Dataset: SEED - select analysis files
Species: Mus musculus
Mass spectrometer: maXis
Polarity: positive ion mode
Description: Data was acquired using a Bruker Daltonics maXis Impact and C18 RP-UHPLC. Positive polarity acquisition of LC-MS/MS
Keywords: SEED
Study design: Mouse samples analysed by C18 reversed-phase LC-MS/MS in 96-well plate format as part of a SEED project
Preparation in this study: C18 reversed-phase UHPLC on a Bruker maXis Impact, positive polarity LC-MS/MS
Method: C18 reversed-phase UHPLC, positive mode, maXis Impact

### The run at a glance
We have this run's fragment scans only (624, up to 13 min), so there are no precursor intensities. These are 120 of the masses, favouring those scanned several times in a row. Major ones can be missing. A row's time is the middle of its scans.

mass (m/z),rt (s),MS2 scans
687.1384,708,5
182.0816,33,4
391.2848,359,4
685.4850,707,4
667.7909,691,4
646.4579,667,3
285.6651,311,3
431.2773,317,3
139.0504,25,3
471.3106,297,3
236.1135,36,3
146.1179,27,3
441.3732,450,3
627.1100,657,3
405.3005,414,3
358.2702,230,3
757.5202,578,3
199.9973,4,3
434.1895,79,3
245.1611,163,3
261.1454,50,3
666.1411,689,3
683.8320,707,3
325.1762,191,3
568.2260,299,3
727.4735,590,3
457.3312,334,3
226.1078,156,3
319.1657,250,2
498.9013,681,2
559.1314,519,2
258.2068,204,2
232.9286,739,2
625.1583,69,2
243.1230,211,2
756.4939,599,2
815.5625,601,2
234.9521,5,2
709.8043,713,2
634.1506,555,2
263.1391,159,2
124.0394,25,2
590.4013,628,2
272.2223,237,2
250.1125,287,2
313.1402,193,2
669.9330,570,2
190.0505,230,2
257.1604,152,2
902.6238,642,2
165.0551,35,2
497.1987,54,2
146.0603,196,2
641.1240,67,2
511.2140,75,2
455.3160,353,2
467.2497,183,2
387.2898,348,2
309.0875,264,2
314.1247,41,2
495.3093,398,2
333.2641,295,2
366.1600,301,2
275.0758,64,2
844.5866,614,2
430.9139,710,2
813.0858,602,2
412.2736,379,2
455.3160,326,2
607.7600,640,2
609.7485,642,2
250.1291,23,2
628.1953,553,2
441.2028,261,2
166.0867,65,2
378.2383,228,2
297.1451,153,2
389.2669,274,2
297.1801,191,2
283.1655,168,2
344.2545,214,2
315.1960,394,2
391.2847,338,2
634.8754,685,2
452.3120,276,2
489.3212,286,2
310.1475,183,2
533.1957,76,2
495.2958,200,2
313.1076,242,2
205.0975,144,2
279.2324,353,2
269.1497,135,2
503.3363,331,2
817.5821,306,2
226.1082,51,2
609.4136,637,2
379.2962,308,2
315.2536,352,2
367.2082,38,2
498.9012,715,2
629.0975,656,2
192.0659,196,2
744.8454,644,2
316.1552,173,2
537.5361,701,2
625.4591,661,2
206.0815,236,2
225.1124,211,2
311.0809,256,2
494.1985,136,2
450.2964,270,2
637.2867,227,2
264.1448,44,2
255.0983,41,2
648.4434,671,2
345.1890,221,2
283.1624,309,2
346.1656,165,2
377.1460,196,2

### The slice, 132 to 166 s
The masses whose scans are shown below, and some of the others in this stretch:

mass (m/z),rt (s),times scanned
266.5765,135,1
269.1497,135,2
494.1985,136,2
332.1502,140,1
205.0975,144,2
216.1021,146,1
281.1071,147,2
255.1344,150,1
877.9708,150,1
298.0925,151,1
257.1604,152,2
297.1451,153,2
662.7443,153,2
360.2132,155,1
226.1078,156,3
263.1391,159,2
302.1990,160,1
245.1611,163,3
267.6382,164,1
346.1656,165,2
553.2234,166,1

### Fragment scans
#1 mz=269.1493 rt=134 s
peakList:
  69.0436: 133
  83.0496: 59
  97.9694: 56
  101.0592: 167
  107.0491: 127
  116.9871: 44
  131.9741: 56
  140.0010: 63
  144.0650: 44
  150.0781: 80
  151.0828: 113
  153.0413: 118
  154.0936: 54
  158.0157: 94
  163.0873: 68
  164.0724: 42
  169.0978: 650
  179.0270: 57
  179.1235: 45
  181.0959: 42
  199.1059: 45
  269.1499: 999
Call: By mass alone: 169.0978 C8H13N2O2+, 144.0650 C6H10NO3+, 107.0491 C7H7O+, 83.0496 C5H7O+. Tentative formulas, best first: C13H21N2O4+ 0.15. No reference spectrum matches.

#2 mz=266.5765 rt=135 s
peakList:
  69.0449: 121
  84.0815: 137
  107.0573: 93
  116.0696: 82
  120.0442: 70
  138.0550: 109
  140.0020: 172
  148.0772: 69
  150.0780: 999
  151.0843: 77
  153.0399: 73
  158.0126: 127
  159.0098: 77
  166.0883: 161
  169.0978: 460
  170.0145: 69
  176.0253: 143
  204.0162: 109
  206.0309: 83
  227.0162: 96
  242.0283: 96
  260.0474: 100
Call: Formula: undetermined. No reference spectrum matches.

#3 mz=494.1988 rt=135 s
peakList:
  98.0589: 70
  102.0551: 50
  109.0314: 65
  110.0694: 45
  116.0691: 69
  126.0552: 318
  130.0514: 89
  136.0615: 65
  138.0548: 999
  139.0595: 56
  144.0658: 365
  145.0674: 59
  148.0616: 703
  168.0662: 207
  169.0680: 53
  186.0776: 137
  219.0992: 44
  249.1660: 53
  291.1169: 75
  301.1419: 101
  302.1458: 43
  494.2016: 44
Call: By mass alone: 168.0662 C8H10NO3+, 148.0616 C6H6N5+, 144.0658 C6H10NO3+, 138.0548 C7H8NO2+, 136.0615 C5H6N5+, 126.0552 C6H8NO2+. Formula: undetermined. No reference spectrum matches.

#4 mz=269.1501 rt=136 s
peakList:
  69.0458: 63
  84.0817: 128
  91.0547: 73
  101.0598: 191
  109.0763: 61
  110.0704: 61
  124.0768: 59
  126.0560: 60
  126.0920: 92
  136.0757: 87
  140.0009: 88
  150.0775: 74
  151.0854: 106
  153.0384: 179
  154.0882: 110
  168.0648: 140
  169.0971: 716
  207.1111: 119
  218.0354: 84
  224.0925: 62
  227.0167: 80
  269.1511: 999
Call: Best ion formula, uncertain: C13H21N2O4+.
Peak assignments:
  84.0817: C5H10N+
  91.0547: C7H7+
  101.0598: C5H9O2+
  109.0763: C6H9N2+
  126.0560: C6H8NO2+
  126.0920: C7H12NO+
  136.0757: C8H10NO+
  168.0648: C8H10NO3+
  169.0971: C8H13N2O2+
  224.0925: C11H14NO4+ (loss of C2H7N)
  269.1511: precursor

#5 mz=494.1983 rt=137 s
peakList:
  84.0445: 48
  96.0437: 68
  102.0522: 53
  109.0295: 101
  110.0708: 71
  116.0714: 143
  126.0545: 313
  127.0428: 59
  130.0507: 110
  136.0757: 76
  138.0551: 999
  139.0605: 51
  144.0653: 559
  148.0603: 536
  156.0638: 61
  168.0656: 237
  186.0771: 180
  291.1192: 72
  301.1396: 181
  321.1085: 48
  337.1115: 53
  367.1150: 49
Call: [M+H]+ of C19H31N3O12; a weak lead is CC(=O)NC1C(O)OC(CO)C(O)C1OC(C)C(=O)NC(C)C(=O)NC(CCC(=O)O)C(=O)O or something close to it.
Peak assignments:
  84.0445: C4H6NO+
  96.0437: C5H6NO+
  110.0708: C5H8N3+
  116.0714: C5H10NO2+
  126.0545: C6H8NO2+
  130.0507: C5H8NO3+
  136.0757: C8H10NO+
  138.0551: C7H8NO2+
  144.0653: C6H10NO3+
  148.0603: C5H10NO4+
  168.0656: C8H10NO3+
  186.0771: C8H12NO4+
  291.1192: C11H19N2O7+
  301.1396: C13H21N2O6+
  367.1150: C16H19N2O8+
Chance of each structure for C19H31N3O12 [M+H]+:
  CC(=O)NC1C(O)OC(CO)C(O)C1OC(C)C(=O)NC(C)C(=O)NC(CCC(=O)O)C(=O)O 46%
  not listed 54%

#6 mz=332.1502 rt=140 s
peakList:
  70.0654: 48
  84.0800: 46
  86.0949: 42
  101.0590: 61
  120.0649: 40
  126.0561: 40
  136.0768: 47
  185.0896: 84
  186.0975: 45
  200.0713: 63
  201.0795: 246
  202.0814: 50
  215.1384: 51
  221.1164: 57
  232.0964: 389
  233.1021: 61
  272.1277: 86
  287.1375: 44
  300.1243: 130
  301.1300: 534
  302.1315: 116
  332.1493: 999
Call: Mass differences fit CH4O to 300.1243, C2H4O2 to 272.1277. By mass alone: 70.0654 C4H8N+. Formula: undetermined. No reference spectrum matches.

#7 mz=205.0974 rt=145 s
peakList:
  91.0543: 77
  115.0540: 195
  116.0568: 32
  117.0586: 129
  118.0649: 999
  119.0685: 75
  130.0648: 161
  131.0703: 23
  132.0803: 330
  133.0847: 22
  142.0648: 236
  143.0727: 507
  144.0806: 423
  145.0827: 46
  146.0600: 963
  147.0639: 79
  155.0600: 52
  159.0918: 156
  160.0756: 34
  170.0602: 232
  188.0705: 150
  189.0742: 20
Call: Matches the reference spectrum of Tryptophan. Formula C11H12N2O2, ion [M+H]+, structure NC(Cc1c[nH]c2ccccc12)C(=O)O.
Peak assignments:
  91.0543: C7H7+
  115.0540: C9H7+ (loss of C2H6N2O2)
  118.0649: C8H8N+ (*c1c[nH]c2ccccc12)
  130.0648: C9H8N+ indolylmethyl (quinolinium)
  132.0803: C9H10N+ (*Cc1c[nH]c2ccccc12)
  142.0648: C10H8N+ (loss of CH5NO2)
  143.0727: C10H9N+•
  144.0806: C10H10N+ (loss of CH3NO2)
  146.0600: C9H8NO+ (loss of C2H5NO)
  159.0918: C10H11N2+ tryptophan immonium
  170.0602: C11H8NO+ (loss of H2O + NH3)
  188.0705: C11H10NO2+ (loss of NH3)

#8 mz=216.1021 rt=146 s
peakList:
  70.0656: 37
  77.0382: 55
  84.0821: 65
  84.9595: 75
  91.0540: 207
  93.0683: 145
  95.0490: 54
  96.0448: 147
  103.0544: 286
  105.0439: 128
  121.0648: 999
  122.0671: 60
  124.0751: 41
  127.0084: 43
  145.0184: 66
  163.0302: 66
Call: C13H14NO2+; most likely C13H13NO2 as [M+H]+. No structure assigned.
Peak assignments:
  77.0382: C6H5+
  91.0540: C7H7+
  95.0490: C6H7O+
  96.0448: C5H6NO+
  103.0544: C8H7+
  121.0648: C8H9O+ (loss of C5H5NO)
  124.0751: C7H10NO+ (loss of C6H4O)

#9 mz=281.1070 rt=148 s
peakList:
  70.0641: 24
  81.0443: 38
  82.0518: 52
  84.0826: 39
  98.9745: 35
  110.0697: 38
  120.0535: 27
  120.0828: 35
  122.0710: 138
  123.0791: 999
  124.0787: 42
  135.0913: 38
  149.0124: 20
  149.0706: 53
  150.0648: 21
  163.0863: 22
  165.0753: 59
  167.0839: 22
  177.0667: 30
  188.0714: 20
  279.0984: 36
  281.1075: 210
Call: By mass alone: 122.0710 C6H8N3+. Tentative formulas, best first: C12H17N4O2S+ 0.33. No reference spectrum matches.

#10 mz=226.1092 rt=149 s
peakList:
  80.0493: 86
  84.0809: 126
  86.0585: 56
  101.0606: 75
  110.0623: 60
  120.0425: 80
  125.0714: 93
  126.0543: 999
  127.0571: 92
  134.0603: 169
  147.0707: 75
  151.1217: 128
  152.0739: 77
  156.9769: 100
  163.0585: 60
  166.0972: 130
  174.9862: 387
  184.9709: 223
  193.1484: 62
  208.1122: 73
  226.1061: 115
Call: By mass alone: 84.0809 C5H10N+, 80.0493 C5H6N+. Formula: undetermined. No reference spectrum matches.

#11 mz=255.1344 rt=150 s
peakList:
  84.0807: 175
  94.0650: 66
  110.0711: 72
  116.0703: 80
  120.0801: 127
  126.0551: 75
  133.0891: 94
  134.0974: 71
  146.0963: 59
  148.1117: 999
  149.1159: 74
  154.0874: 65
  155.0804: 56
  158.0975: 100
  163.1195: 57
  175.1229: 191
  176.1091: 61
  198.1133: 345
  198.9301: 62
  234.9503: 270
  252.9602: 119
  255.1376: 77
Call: Best ion formula, uncertain: C12H19N2O4+. Another ion of the same compound would help confirm this.
Peak assignments:
  84.0807: C5H10N+
  94.0650: C6H8N+
  116.0703: C5H10NO2+
  120.0801: C8H10N+
  126.0551: C6H8NO2+
  134.0974: C9H12N+
  146.0963: C10H12N+
  148.1117: C10H14N+
  175.1229: C11H15N2+ (loss of CH4O4)
  198.1133: C10H16NO3+ (loss of C2H3NO)

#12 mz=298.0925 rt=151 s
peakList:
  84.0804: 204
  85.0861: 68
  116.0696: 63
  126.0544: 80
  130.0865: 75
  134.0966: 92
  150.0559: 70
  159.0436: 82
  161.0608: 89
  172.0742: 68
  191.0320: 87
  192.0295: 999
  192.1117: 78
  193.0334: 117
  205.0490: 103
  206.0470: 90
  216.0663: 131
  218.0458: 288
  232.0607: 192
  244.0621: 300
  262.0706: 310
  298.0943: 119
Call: Best ion formula, uncertain: C13H16NO7+.
Peak assignments:
  84.0804: C5H10N+
  126.0544: C6H8NO2+
  130.0865: C6H12NO2+
  134.0966: C9H12N+
  150.0559: C8H8NO2+
  159.0436: C10H7O2+
  192.0295: C9H6NO4+
  205.0490: C11H9O4+ (loss of C2H7NO3)
  216.0663: C12H10NO3+
  218.0458: C11H8NO4+
  232.0607: C12H10NO4+
  262.0706: C13H12NO5+ (loss of 2 H2O)
  298.0943: precursor

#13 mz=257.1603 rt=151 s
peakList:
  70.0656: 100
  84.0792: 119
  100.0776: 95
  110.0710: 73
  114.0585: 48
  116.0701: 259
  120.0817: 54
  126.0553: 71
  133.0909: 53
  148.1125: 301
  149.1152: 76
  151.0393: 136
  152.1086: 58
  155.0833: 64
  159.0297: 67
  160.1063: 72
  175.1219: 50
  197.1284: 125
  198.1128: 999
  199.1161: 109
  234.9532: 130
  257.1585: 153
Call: By mass alone: 126.0553 C6H8NO2+, 116.0701 C5H10NO2+, 110.0710 C5H8N3+, 70.0656 C4H8N+. Formula: undetermined. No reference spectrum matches.

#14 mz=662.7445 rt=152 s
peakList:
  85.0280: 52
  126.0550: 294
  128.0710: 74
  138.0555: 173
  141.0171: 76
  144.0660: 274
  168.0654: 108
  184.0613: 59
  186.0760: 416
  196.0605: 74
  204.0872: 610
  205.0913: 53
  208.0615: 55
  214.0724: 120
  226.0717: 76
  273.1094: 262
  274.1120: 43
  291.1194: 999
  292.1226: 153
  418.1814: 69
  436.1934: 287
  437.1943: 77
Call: By mass alone: 168.0654 C8H10NO3+, 144.0660 C6H10NO3+, 138.0555 C7H8NO2+, 128.0710 C6H10NO2+, 126.0550 C6H8NO2+, 85.0280 C4H5O2+. Formula: undetermined. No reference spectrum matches.

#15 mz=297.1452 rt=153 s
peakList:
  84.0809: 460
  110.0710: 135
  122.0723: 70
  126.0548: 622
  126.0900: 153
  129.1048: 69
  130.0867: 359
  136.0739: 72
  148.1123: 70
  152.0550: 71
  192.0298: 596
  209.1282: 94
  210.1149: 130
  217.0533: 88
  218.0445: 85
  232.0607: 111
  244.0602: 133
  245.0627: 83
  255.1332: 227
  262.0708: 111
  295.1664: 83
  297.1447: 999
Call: C14H21N2O5+; most likely C14H20N2O5 as [M+H]+. No structure assigned. A better scan would help confirm this.
Peak assignments:
  84.0809: C5H10N+
  122.0723: C8H10O+•
  126.0548: C6H8NO2+
  130.0867: C6H12NO2+
  148.1123: C10H14N+
  152.0550: C4H10NO5+
  209.1282: C11H17N2O2+ (loss of C3H4O3)
  255.1332: C12H19N2O4+ (loss of C2H2O)
  297.1447: precursor
Chance of each structure for C14H20N2O5 [M+H]+:
  CC(=O)NC(CCCCn1cc(O)c(=O)cc1C)C(=O)O (in silico) 7%
  CC(=O)NC(CCCCn1ccc(=O)c(O)c1C)C(=O)O (in silico) 5%
  CC(=O)NC(CCCCNCC(=O)c1ccco1)C(=O)O (in silico) 4%
  not listed 84%

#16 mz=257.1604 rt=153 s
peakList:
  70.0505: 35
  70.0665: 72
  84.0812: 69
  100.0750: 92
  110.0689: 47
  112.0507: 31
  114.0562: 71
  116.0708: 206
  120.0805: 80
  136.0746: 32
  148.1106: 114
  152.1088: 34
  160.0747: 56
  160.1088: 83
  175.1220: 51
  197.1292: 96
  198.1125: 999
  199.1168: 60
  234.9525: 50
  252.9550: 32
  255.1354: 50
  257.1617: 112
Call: By mass alone: 120.0805 C8H10N+, 116.0708 C5H10NO2+, 84.0812 C5H10N+. Formula: undetermined. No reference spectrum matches.

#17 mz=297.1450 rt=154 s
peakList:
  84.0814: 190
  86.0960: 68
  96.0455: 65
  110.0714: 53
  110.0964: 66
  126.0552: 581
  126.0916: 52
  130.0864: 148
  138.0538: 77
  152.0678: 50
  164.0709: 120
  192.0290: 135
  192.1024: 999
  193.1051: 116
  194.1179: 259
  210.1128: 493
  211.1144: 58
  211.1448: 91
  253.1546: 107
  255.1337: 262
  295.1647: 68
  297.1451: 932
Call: C14H21N2O5+; most likely C14H20N2O5 as [M+H]+. No structure assigned.
Peak assignments:
  84.0814: C5H10N+
  86.0960: C5H12N+
  110.0964: C7H12N+
  126.0552: C6H8NO2+
  126.0916: C7H12NO+
  130.0864: C6H12NO2+
  164.0709: C9H10NO2+
  192.1024: C11H14NO2+
  194.1179: C11H16NO2+
  210.1128: C11H16NO3+ (loss of C3H5NO2)
  211.1448: C11H19N2O2+ (loss of C3H2O3)
  253.1546: C13H21N2O3+ (loss of CO2)
  255.1337: C12H19N2O4+ (loss of C2H2O)
  297.1451: precursor
Chance of each structure for C14H20N2O5 [M+H]+:
  CC(=O)NC(CCCCn1cc(O)c(=O)cc1C)C(=O)O (in silico) 7%
  CC(=O)NC(CCCCn1ccc(=O)c(O)c1C)C(=O)O (in silico) 5%
  CC(=O)NC(CCCCNCC(=O)c1ccco1)C(=O)O (in silico) 4%
  not listed 84%

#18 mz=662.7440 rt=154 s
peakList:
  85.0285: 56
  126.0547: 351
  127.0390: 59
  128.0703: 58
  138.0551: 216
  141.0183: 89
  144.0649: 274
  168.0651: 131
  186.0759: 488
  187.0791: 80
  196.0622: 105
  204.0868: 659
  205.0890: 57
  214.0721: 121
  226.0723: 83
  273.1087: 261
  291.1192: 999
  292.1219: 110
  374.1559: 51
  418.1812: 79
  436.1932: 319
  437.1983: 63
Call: By mass alone: 141.0183 C6H5O4+, 138.0551 C7H8NO2+, 128.0703 C6H10NO2+, 127.0390 C6H7O3+, 126.0547 C6H8NO2+, 85.0285 C4H5O2+. Formula: undetermined. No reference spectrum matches.

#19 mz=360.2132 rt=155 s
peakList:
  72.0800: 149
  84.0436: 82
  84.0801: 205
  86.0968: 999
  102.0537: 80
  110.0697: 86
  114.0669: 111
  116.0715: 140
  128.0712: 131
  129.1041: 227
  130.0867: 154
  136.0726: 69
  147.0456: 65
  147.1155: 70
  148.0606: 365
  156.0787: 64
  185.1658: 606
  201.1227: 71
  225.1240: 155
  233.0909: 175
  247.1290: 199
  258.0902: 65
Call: [M+H]+ of C16H29N3O6; a weak lead is Leu-Val-Glu, CC(C)CC(N)C(=O)NC(C(=O)NC(CCC(=O)O)C(=O)O)C(C)C or something close to it.
Peak assignments:
  72.0800: C4H10N+
  84.0436: C4H6NO+
  84.0801: C5H10N+
  86.0968: C5H12N+
  114.0669: C4H8N3O+
  116.0715: C5H10NO2+
  128.0712: C6H10NO2+
  130.0867: C6H12NO2+
  136.0726: C3H10N3O3+
  148.0606: C5H10NO4+
  185.1658: C10H21N2O+
  201.1227: C9H17N2O3+
  225.1240: C11H17N2O3+
  247.1290: C10H19N2O5+
Chance of each structure for C16H29N3O6 [M+H]+:
  Leu-Val-Glu, CC(C)CC(N)C(=O)NC(C(=O)NC(CCC(=O)O)C(=O)O)C(C)C 6%
  Ile-Val-Glu, CCC(C)C(N)C(=O)NC(C(=O)NC(CCC(=O)O)C(=O)O)C(C)C 6%
  not listed 88%

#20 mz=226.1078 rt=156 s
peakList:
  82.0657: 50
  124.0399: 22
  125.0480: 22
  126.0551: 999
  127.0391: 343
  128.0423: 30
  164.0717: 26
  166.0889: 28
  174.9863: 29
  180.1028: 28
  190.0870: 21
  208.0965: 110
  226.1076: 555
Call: C11H16NO4+; most likely C11H15NO4 as [M+H]+. No structure assigned.
Peak assignments:
  82.0657: C5H8N+
  126.0551: C6H8NO2+
  127.0391: C6H7O3+ (loss of C5H9NO)
  208.0965: C11H14NO3+ (loss of H2O)
  226.1076: precursor
Chance of each structure for C11H15NO4 [M+H]+:
  5-(3-hydroxy-2-methyl-4-oxo-1-pyridinyl)pentanoic acid, Cc1c(O)c(=O)ccn1CCCCC(=O)O 22%
  not listed 78%

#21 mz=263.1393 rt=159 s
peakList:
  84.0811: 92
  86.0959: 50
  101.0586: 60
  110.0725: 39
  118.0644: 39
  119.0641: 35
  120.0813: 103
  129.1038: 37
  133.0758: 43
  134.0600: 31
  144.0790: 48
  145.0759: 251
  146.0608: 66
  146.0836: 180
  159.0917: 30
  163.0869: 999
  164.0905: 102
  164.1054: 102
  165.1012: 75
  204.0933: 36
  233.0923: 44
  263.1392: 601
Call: Best ion formula, uncertain: C14H19N2O3+.
Peak assignments:
  84.0811: C5H10N+
  86.0959: C5H12N+
  120.0813: C8H10N+
  133.0758: C8H9N2+
  145.0759: C9H9N2+
  146.0608: C9H8NO+
  146.0836: C9H10N2+•
  163.0869: C9H11N2O+
  233.0923: C12H13N2O3+ (loss of C2H6)
  263.1392: precursor
Chance of each structure for C14H18N2O3 [M+H]+:
  CC(C)C(NC(=O)C=Cc1ccc(N)cc1)C(=O)O 17%
  not listed 83%

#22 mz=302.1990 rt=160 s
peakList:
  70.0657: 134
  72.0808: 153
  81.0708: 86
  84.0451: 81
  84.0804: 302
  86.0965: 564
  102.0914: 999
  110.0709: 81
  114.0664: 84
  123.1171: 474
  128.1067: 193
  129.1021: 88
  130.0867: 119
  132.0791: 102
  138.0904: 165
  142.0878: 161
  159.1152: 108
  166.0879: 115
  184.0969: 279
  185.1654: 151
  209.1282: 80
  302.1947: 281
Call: By mass alone: 129.1021 C6H13N2O+, 128.1067 C7H14NO+, 123.1171 C9H15+, 114.0664 C4H8N3O+, 110.0709 C5H8N3+, 102.0914 C5H12NO+, 86.0965 C5H12N+, 84.0804 C5H10N+, 72.0808 C4H10N+, 70.0657 C4H8N+. Possible markers: 86.0965 (leucine or isoleucine immonium), 84.0804 (lysine or pipecolate immonium). Formula: undetermined. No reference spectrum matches.

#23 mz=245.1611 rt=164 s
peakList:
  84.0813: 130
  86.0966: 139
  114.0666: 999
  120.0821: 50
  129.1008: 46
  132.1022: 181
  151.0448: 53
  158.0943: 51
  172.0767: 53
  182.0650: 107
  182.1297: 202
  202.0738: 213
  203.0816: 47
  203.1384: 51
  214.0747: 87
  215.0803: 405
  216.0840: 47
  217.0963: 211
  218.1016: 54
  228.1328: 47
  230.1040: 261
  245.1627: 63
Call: C10H21N4O3+; most likely C10H20N4O3 as [M+H]+. No structure assigned. Class: Carboxylic acids and derivatives.
Peak assignments:
  84.0813: C5H10N+
  86.0966: C5H12N+
  114.0666: C4H8N3O+
  132.1022: C6H14NO2+
  182.1297: C9H16N3O+ (loss of CH5NO2)
  203.1384: C9H19N2O3+ (loss of CH2N2)
  245.1627: precursor
Chance of each structure for C10H20N4O3 [M+H]+:
  CCC(C)C(NC(=O)CN(C)C(=N)N)C(=O)O 8%
  CC(C)CC(NC(=O)CN(C)C(=N)N)C(=O)O 7%
  not listed 85%

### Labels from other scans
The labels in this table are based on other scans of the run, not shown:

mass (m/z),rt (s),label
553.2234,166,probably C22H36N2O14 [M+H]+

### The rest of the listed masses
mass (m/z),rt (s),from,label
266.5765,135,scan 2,unassigned
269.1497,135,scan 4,tentatively C13H21N2O4+
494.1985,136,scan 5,"tentatively CC(=O)NC1C(O)OC(CO)C(O)C1OC(C)C(=O)NC(C)C(=O)NC(CCC(=O)O)C(=O)O or an isomer, C19H31N3O12 [M+H]+"
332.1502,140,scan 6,unassigned
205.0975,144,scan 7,"putatively Tryptophan, C11H12N2O2 [M+H]+"
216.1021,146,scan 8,probably C13H13NO2 [M+H]+
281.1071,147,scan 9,unassigned
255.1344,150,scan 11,tentatively C12H19N2O4+
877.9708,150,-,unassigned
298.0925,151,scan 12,tentatively C13H16NO7+
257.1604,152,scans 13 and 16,unassigned
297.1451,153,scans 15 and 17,probably C14H20N2O5 [M+H]+
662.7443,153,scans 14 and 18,unassigned
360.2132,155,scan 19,"tentatively Leu-Val-Glu or an isomer, C16H29N3O6 [M+H]+"
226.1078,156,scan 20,probably C11H15NO4 [M+H]+
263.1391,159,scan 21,tentatively C14H19N2O3+
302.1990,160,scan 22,unassigned
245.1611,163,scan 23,probably C10H20N4O3 [M+H]+
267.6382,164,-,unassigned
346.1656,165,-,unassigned